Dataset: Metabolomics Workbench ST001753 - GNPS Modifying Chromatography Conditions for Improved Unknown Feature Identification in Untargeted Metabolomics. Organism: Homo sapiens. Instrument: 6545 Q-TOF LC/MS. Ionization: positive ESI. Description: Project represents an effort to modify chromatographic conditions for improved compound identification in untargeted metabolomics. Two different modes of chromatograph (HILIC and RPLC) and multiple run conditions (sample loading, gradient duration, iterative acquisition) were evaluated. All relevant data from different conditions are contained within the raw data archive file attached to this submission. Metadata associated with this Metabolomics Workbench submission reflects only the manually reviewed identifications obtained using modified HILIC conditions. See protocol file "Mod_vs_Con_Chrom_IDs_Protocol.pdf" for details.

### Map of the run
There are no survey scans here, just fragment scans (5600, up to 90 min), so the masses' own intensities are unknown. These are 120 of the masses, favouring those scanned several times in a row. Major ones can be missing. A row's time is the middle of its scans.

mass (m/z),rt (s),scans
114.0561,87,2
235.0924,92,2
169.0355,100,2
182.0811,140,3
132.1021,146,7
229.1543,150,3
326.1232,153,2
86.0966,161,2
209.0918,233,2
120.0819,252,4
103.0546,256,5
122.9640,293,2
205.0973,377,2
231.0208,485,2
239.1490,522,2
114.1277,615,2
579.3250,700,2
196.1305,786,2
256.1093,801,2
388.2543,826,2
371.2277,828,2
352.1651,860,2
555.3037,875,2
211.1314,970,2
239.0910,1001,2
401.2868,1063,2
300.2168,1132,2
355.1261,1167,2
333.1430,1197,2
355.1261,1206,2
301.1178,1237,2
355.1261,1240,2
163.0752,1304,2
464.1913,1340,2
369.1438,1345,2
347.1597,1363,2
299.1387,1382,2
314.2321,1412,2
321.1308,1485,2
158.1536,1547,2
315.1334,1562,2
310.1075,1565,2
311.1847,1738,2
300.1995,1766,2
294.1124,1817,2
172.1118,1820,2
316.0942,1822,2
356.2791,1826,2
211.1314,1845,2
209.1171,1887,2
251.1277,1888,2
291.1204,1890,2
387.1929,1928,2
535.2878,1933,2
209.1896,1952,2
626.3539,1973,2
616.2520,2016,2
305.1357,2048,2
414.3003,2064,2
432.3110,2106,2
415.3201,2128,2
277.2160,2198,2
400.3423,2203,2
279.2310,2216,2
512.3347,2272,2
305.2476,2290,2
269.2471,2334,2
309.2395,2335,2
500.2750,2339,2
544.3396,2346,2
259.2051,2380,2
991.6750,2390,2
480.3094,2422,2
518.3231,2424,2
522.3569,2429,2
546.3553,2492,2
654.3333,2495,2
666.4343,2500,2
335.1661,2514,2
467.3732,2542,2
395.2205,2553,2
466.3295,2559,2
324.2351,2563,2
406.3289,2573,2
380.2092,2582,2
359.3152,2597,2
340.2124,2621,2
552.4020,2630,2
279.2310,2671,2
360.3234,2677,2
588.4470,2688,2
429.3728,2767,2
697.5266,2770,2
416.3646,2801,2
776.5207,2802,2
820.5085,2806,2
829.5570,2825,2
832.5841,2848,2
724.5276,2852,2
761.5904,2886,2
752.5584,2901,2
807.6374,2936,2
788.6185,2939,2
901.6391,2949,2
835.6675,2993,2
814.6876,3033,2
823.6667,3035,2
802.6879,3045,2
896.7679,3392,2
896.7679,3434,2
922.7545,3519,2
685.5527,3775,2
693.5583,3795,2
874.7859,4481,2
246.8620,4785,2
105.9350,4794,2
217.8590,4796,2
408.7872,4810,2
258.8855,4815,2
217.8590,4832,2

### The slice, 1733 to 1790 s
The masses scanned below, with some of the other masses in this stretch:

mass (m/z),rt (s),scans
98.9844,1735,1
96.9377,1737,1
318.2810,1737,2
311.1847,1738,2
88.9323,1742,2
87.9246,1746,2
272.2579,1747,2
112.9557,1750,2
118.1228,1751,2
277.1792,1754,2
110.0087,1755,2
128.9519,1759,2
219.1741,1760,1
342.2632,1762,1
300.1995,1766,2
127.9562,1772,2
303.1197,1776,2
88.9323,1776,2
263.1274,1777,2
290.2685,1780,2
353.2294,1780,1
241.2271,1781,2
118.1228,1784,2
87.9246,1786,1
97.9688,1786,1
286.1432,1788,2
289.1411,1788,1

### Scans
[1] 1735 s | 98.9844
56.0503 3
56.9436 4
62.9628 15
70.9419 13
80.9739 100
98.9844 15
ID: Reads as inorganic or metal-containing ion.

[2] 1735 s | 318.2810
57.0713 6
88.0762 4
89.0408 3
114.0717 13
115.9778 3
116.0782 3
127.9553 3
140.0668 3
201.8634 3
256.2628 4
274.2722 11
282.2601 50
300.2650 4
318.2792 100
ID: Neutral losses: 2 H2O to 282.2601. Fragments with one fitting formula: 88.0762 C4H10NO+. Formula: undetermined. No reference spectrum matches.

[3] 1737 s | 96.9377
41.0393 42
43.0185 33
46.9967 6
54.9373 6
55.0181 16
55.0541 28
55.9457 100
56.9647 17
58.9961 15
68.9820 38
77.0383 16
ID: Formula: undetermined. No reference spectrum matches.

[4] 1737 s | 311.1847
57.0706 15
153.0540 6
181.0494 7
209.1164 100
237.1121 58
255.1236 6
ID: Likely formula C17H26O5 ([M+H]+, ion C17H27O5+).
Peaks:
- 57.0706 = C4H9+
- 153.0540 = C8H9O3+
- 181.0494 = C9H9O4+
- 209.1164 = C12H17O3+
- 237.1121 = C13H17O4+ (C4H10O lost)
- 255.1236 = C13H19O5+ (C4H8 lost)

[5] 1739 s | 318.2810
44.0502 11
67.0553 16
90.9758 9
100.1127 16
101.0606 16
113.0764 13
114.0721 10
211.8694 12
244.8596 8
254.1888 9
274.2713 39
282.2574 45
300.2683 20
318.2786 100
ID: Fragments with one fitting formula: 101.0606 C5H9O2+, 100.1127 C6H14N+, 67.0553 C5H7+, 44.0502 C2H6N+. Formula: undetermined. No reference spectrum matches.

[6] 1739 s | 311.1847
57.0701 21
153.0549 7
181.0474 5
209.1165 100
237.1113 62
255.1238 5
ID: Likely formula C17H26O5 ([M+H]+, ion C17H27O5+). A better scan would help confirm this.
Peaks:
- 57.0701 = C4H9+
- 153.0549 = C8H9O3+
- 209.1165 = C12H17O3+
- 237.1113 = C13H17O4+ (C4H10O lost)
- 255.1238 = C13H19O5+ (C4H8 lost)

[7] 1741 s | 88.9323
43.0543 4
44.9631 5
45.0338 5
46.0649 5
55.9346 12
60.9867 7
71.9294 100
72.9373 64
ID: Reads as inorganic or metal-containing ion.

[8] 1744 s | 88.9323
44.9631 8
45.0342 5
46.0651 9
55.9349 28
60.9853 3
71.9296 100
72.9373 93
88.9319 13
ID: Reads as inorganic or metal-containing ion.

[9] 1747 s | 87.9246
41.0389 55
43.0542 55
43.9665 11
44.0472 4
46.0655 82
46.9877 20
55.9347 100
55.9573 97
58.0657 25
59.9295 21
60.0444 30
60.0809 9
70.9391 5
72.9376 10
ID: Neutral losses: CO to 59.9295. Formula: undetermined. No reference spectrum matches.

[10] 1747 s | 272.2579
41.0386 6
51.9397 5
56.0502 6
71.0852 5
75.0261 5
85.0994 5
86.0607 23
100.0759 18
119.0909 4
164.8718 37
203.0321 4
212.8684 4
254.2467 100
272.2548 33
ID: Likely formula C16H33NO2 ([M+H]+, ion C16H34NO2+).
Peaks:
- 41.0386 = C3H5+
- 56.0502 = C3H6N+
- 71.0852 = C5H11+
- 86.0607 = C4H8NO+
- 100.0759 = C5H10NO+
- 254.2467 = C16H32NO+ (H2O lost)

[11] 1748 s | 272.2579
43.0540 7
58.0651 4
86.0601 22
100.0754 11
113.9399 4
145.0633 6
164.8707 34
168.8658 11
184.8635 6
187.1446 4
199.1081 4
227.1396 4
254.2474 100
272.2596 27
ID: Likely formula C16H33NO2 ([M+H]+, ion C16H34NO2+).
Peaks:
- 43.0540 = C3H7+
- 58.0651 = C3H8N+
- 86.0601 = C4H8NO+
- 100.0754 = C5H10NO+
- 254.2474 = C16H32NO+ (H2O lost)
- 272.2596 = precursor

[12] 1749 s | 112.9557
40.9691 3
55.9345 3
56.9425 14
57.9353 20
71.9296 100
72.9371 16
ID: Reads as inorganic or metal-containing ion.

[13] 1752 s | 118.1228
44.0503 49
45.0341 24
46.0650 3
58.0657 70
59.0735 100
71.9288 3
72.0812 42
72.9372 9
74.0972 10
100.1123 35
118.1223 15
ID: [M+H]+ of C6H15NO, probably N,N-Diethylethanolamine, CCN(CC)CCO. Class: Organonitrogen compounds.
Structure candidates for C6H15NO [M+H]+, most likely first:
- N,N-Diethylethanolamine, CCN(CC)CCO, p=80%
- other, p=20%
Peaks:
- 44.0503 = C2H6N+ (C4H10O lost)
- 45.0341 = C2H5O+ (C4H11N lost)
- 58.0657 = C3H8N+ (C3H8O lost)
- 72.0812 = C4H10N+ (C2H6O lost)
- 74.0972 = C4H12N+ (C2H4O lost)
- 100.1123 = C6H14N+ (H2O lost)
- 118.1223 = precursor

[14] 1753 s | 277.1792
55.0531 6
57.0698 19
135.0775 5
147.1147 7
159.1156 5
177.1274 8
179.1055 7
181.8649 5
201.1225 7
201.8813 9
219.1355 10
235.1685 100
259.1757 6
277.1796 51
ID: Ion formula probably C17H25O3+.
Peaks:
- 55.0531 = C4H7+
- 57.0698 = C4H9+
- 159.1156 = C12H15+
- 177.1274 = C12H17O+
- 179.1055 = C11H15O2+ (C6H10O lost)
- 235.1685 = C15H23O2+ (C2H2O lost)
- 277.1796 = precursor

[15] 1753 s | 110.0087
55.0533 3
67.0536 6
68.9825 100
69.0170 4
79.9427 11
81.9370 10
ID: Reads as inorganic or metal-containing ion.

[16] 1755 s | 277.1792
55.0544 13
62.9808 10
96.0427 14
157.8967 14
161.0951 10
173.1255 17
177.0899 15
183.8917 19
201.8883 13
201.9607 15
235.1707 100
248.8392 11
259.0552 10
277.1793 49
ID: Ion formula probably C17H25O3+.
Peaks:
- 55.0544 = C4H7+
- 161.0951 = C11H13O+
- 177.0899 = C11H13O2+
- 235.1707 = C15H23O2+ (C2H2O lost)
- 277.1793 = precursor

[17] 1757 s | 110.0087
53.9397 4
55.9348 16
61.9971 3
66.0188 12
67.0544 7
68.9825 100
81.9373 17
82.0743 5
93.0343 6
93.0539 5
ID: Reads as inorganic or metal-containing ion.

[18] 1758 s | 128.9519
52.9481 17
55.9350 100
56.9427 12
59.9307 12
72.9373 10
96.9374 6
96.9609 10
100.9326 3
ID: Reads as inorganic or metal-containing ion.

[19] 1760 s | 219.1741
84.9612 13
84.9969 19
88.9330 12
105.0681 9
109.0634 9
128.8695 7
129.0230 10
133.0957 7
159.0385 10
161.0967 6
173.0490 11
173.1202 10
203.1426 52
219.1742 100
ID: Ion formula probably C15H23O+.

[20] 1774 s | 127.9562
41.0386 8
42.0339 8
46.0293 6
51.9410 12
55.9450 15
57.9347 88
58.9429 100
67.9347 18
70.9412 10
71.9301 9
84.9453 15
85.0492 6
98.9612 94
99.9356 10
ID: Reads as inorganic or metal-containing ion.

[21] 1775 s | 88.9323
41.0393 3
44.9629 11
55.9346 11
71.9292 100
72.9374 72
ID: Reads as inorganic or metal-containing ion.

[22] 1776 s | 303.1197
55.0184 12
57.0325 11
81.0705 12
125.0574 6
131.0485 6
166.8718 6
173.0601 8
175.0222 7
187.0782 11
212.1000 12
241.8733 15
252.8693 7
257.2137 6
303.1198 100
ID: Fragments with one fitting formula: 81.0705 C6H9+, 57.0325 C3H5O+, 55.0184 C3H3O+. Formula: undetermined. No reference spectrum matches.

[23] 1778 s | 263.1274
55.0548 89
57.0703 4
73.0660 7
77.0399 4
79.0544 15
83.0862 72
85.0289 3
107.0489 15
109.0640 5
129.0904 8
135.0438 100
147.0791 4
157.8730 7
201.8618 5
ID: Composition C15H19O4+; not identified further.
Peaks:
- 55.0548 = C4H7+
- 57.0703 = C4H9+
- 79.0544 = C6H7+
- 83.0862 = C6H11+
- 107.0489 = C7H7O+
- 109.0640 = C7H9O+
- 129.0904 = C7H13O2+
- 135.0438 = C8H7O2+
- 147.0791 = C10H11O+

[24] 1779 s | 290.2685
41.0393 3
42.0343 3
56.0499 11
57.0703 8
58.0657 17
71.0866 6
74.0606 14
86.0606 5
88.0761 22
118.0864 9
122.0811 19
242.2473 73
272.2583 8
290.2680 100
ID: Likely formula C16H35NO3 ([M+H]+, ion C16H36NO3+). Class: Organonitrogen compounds.
Structure candidates for C16H35NO3 [M+H]+, most likely first:
- N,N-bis(2-hydroxyethyl)dodecan-1-amine oxide, CCCCCCCCCCCC[N+]([O-])(CCO)CCO, p=49%
- other, p=51%
Peaks:
- 41.0393 = C3H5+
- 56.0499 = C3H6N+
- 57.0703 = C4H9+
- 58.0657 = C3H8N+
- 71.0866 = C5H11+
- 74.0606 = C3H8NO+
- 86.0606 = C4H8NO+
- 88.0761 = C4H10NO+
- 118.0864 = C5H12NO2+
- 122.0811 = C4H12NO3+
- 242.2473 = C15H32NO+ (CH4O2 lost)
- 272.2583 = C16H34NO2+ (H2O lost)
- 290.2680 = precursor

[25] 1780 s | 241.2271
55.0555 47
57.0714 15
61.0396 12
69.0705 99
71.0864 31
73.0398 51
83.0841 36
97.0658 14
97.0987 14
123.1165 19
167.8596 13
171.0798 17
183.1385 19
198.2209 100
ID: Ion formula probably C14H29N2O+.
Peaks:
- 55.0555 = C4H7+
- 69.0705 = C5H9+
- 71.0864 = C5H11+
- 73.0398 = C2H5N2O+
- 83.0841 = C6H11+
- 97.0658 = C6H9O+
- 123.1165 = C9H15+
- 198.2209 = C13H28N+ (HNCO lost)

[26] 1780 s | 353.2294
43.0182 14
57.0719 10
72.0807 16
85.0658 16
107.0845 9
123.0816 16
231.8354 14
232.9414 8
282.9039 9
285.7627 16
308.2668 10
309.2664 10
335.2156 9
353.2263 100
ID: Fragments with one fitting formula: 123.0816 C8H11O+, 85.0658 C5H9O+, 72.0807 C4H10N+, 43.0182 C2H3O+. Formula: undetermined. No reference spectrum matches.

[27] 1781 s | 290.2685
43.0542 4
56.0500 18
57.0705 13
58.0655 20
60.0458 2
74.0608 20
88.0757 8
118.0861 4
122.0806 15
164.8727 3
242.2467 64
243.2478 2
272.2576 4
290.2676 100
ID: Likely formula C16H35NO3 ([M+H]+, ion C16H36NO3+). Class: Organonitrogen compounds.
Structure candidates for C16H35NO3 [M+H]+, most likely first:
- N,N-bis(2-hydroxyethyl)dodecan-1-amine oxide, CCCCCCCCCCCC[N+]([O-])(CCO)CCO, p=49%
- other, p=51%
Peaks:
- 43.0542 = C3H7+
- 56.0500 = C3H6N+
- 57.0705 = C4H9+
- 58.0655 = C3H8N+
- 74.0608 = C3H8NO+
- 88.0757 = C4H10NO+
- 118.0861 = C5H12NO2+
- 122.0806 = C4H12NO3+
- 242.2467 = C15H32NO+ (CH4O2 lost)
- 272.2576 = C16H34NO2+ (H2O lost)
- 290.2676 = precursor

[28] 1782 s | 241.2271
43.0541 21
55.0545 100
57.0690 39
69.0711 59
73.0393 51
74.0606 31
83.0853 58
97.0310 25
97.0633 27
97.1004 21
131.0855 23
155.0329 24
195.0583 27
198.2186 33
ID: Likely formula C14H28N2O ([M+H]+, ion C14H29N2O+).
Peaks:
- 43.0541 = C3H7+
- 55.0545 = C4H7+
- 57.0690 = C4H9+
- 69.0711 = C5H9+
- 73.0393 = C2H5N2O+
- 74.0606 = C3H8NO+
- 83.0853 = C6H11+
- 97.1004 = C7H13+
- 131.0855 = C10H11+

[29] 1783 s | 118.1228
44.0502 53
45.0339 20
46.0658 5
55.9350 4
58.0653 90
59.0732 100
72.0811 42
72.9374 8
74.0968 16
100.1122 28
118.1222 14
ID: [M+H]+ of C6H15NO, probably N,N-Diethylethanolamine, CCN(CC)CCO. Class: Organonitrogen compounds.
Structure candidates for C6H15NO [M+H]+, most likely first:
- N,N-Diethylethanolamine, CCN(CC)CCO, p=80%
- other, p=20%
Peaks:
- 44.0502 = C2H6N+ (C4H10O lost)
- 45.0339 = C2H5O+ (C4H11N lost)
- 46.0658 = C2H8N+ (C4H8O lost)
- 58.0653 = C3H8N+ (C3H8O lost)
- 72.0811 = C4H10N+ (C2H6O lost)
- 74.0968 = C4H12N+ (C2H4O lost)
- 100.1122 = C6H14N+ (H2O lost)
- 118.1222 = precursor

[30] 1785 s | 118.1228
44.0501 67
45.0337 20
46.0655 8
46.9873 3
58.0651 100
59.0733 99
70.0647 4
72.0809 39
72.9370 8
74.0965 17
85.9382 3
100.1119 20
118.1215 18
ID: [M+H]+ of C6H15NO, probably N,N-Diethylethanolamine, CCN(CC)CCO. Class: Organonitrogen compounds.
Structure candidates for C6H15NO [M+H]+, most likely first:
- N,N-Diethylethanolamine, CCN(CC)CCO, p=80%
- other, p=20%
Peaks:
- 44.0501 = C2H6N+ (C4H10O lost)
- 45.0337 = C2H5O+ (C4H11N lost)
- 46.0655 = C2H8N+ (C4H8O lost)
- 58.0651 = C3H8N+ (C3H8O lost)
- 70.0647 = C4H8N+
- 72.0809 = C4H10N+ (C2H6O lost)
- 74.0965 = C4H12N+ (C2H4O lost)
- 100.1119 = C6H14N+ (H2O lost)
- 118.1215 = precursor

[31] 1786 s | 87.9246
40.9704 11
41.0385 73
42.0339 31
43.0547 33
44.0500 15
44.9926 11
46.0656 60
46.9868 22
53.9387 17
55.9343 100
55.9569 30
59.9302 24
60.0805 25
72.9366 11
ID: Neutral losses: CO to 59.9302. Formula: undetermined. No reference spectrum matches.

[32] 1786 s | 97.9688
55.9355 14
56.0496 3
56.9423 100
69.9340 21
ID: Reads as inorganic or metal-containing ion.

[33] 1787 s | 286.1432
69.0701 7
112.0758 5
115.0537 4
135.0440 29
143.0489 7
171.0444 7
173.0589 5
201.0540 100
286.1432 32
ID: Piperine, C17H19NO3, [M+H]+, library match (level 2). SMILES O=C(C=CC=Cc1ccc2c(c1)OCO2)N1CCCCC1. Compound class: Alkaloids and derivatives.
Peaks:
- 69.0701 = C5H9+
- 112.0758 = C6H10NO+ (*C(=O)N1CCCCC1)
- 115.0537 = C9H7+
- 135.0440 = C8H7O2+
- 143.0489 = C10H7O+
- 171.0444 = C11H7O2+
- 173.0589 = C11H9O2+ (*C=CC=Cc1ccc2c(c1)OCO2)
- 201.0540 = C12H9O3+ (*C(=O)C=CC=Cc1ccc2c(c1)OCO2)
- 286.1432 = precursor

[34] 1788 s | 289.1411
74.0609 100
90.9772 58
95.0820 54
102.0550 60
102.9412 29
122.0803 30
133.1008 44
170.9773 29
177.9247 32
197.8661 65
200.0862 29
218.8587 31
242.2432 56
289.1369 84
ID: Fragments with one fitting formula: 133.1008 C10H13+, 122.0803 C4H12NO3+, 102.0550 C4H8NO2+, 74.0609 C3H8NO+. Formula: undetermined. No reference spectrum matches.

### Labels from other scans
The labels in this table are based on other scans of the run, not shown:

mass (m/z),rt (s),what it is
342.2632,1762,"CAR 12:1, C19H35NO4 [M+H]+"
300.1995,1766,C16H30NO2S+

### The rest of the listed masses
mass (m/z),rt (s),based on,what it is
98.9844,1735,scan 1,probably an inorganic or metal-containing ion
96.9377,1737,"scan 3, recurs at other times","unlabelled (perhaps background, or a peak's tail)"
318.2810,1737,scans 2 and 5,unlabelled
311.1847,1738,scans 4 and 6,probably C17H26O5 [M+H]+
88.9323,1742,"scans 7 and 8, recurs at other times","probably an inorganic or metal-containing ion (perhaps background, or a peak's tail)"
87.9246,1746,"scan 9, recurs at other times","unlabelled (perhaps background, or a peak's tail)"
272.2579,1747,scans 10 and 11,probably C16H33NO2 [M+H]+
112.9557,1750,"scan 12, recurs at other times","probably an inorganic or metal-containing ion (perhaps background, or a peak's tail)"
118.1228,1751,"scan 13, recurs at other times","likely N,N-Diethylethanolamine, C6H15NO [M+H]+, usually a lab contaminant (perhaps background, or a peak's tail)"
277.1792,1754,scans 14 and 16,tentatively C17H25O3+
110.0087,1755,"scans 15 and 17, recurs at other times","probably an inorganic or metal-containing ion (perhaps background, or a peak's tail)"
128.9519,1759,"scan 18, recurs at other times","probably an inorganic or metal-containing ion (perhaps background, or a peak's tail)"
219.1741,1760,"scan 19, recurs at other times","tentatively C15H23O+ (perhaps background, or a peak's tail)"
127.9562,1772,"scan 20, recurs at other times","probably an inorganic or metal-containing ion (perhaps background, or a peak's tail)"
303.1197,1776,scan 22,unlabelled
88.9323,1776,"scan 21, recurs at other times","probably an inorganic or metal-containing ion (perhaps background, or a peak's tail)"
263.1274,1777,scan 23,C15H19O4+
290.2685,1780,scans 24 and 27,probably C16H35NO3 [M+H]+
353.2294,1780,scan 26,unlabelled
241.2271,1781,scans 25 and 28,probably C14H28N2O [M+H]+
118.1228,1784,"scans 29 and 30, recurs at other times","likely N,N-Diethylethanolamine, C6H15NO [M+H]+, usually a lab contaminant (perhaps background, or a peak's tail)"
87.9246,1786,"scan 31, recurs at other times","unlabelled (perhaps background, or a peak's tail)"
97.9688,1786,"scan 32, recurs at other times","probably an inorganic or metal-containing ion (perhaps background, or a peak's tail)"
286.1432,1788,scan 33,"putatively Piperine, C17H19NO3 [M+H]+"
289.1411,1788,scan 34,unlabelled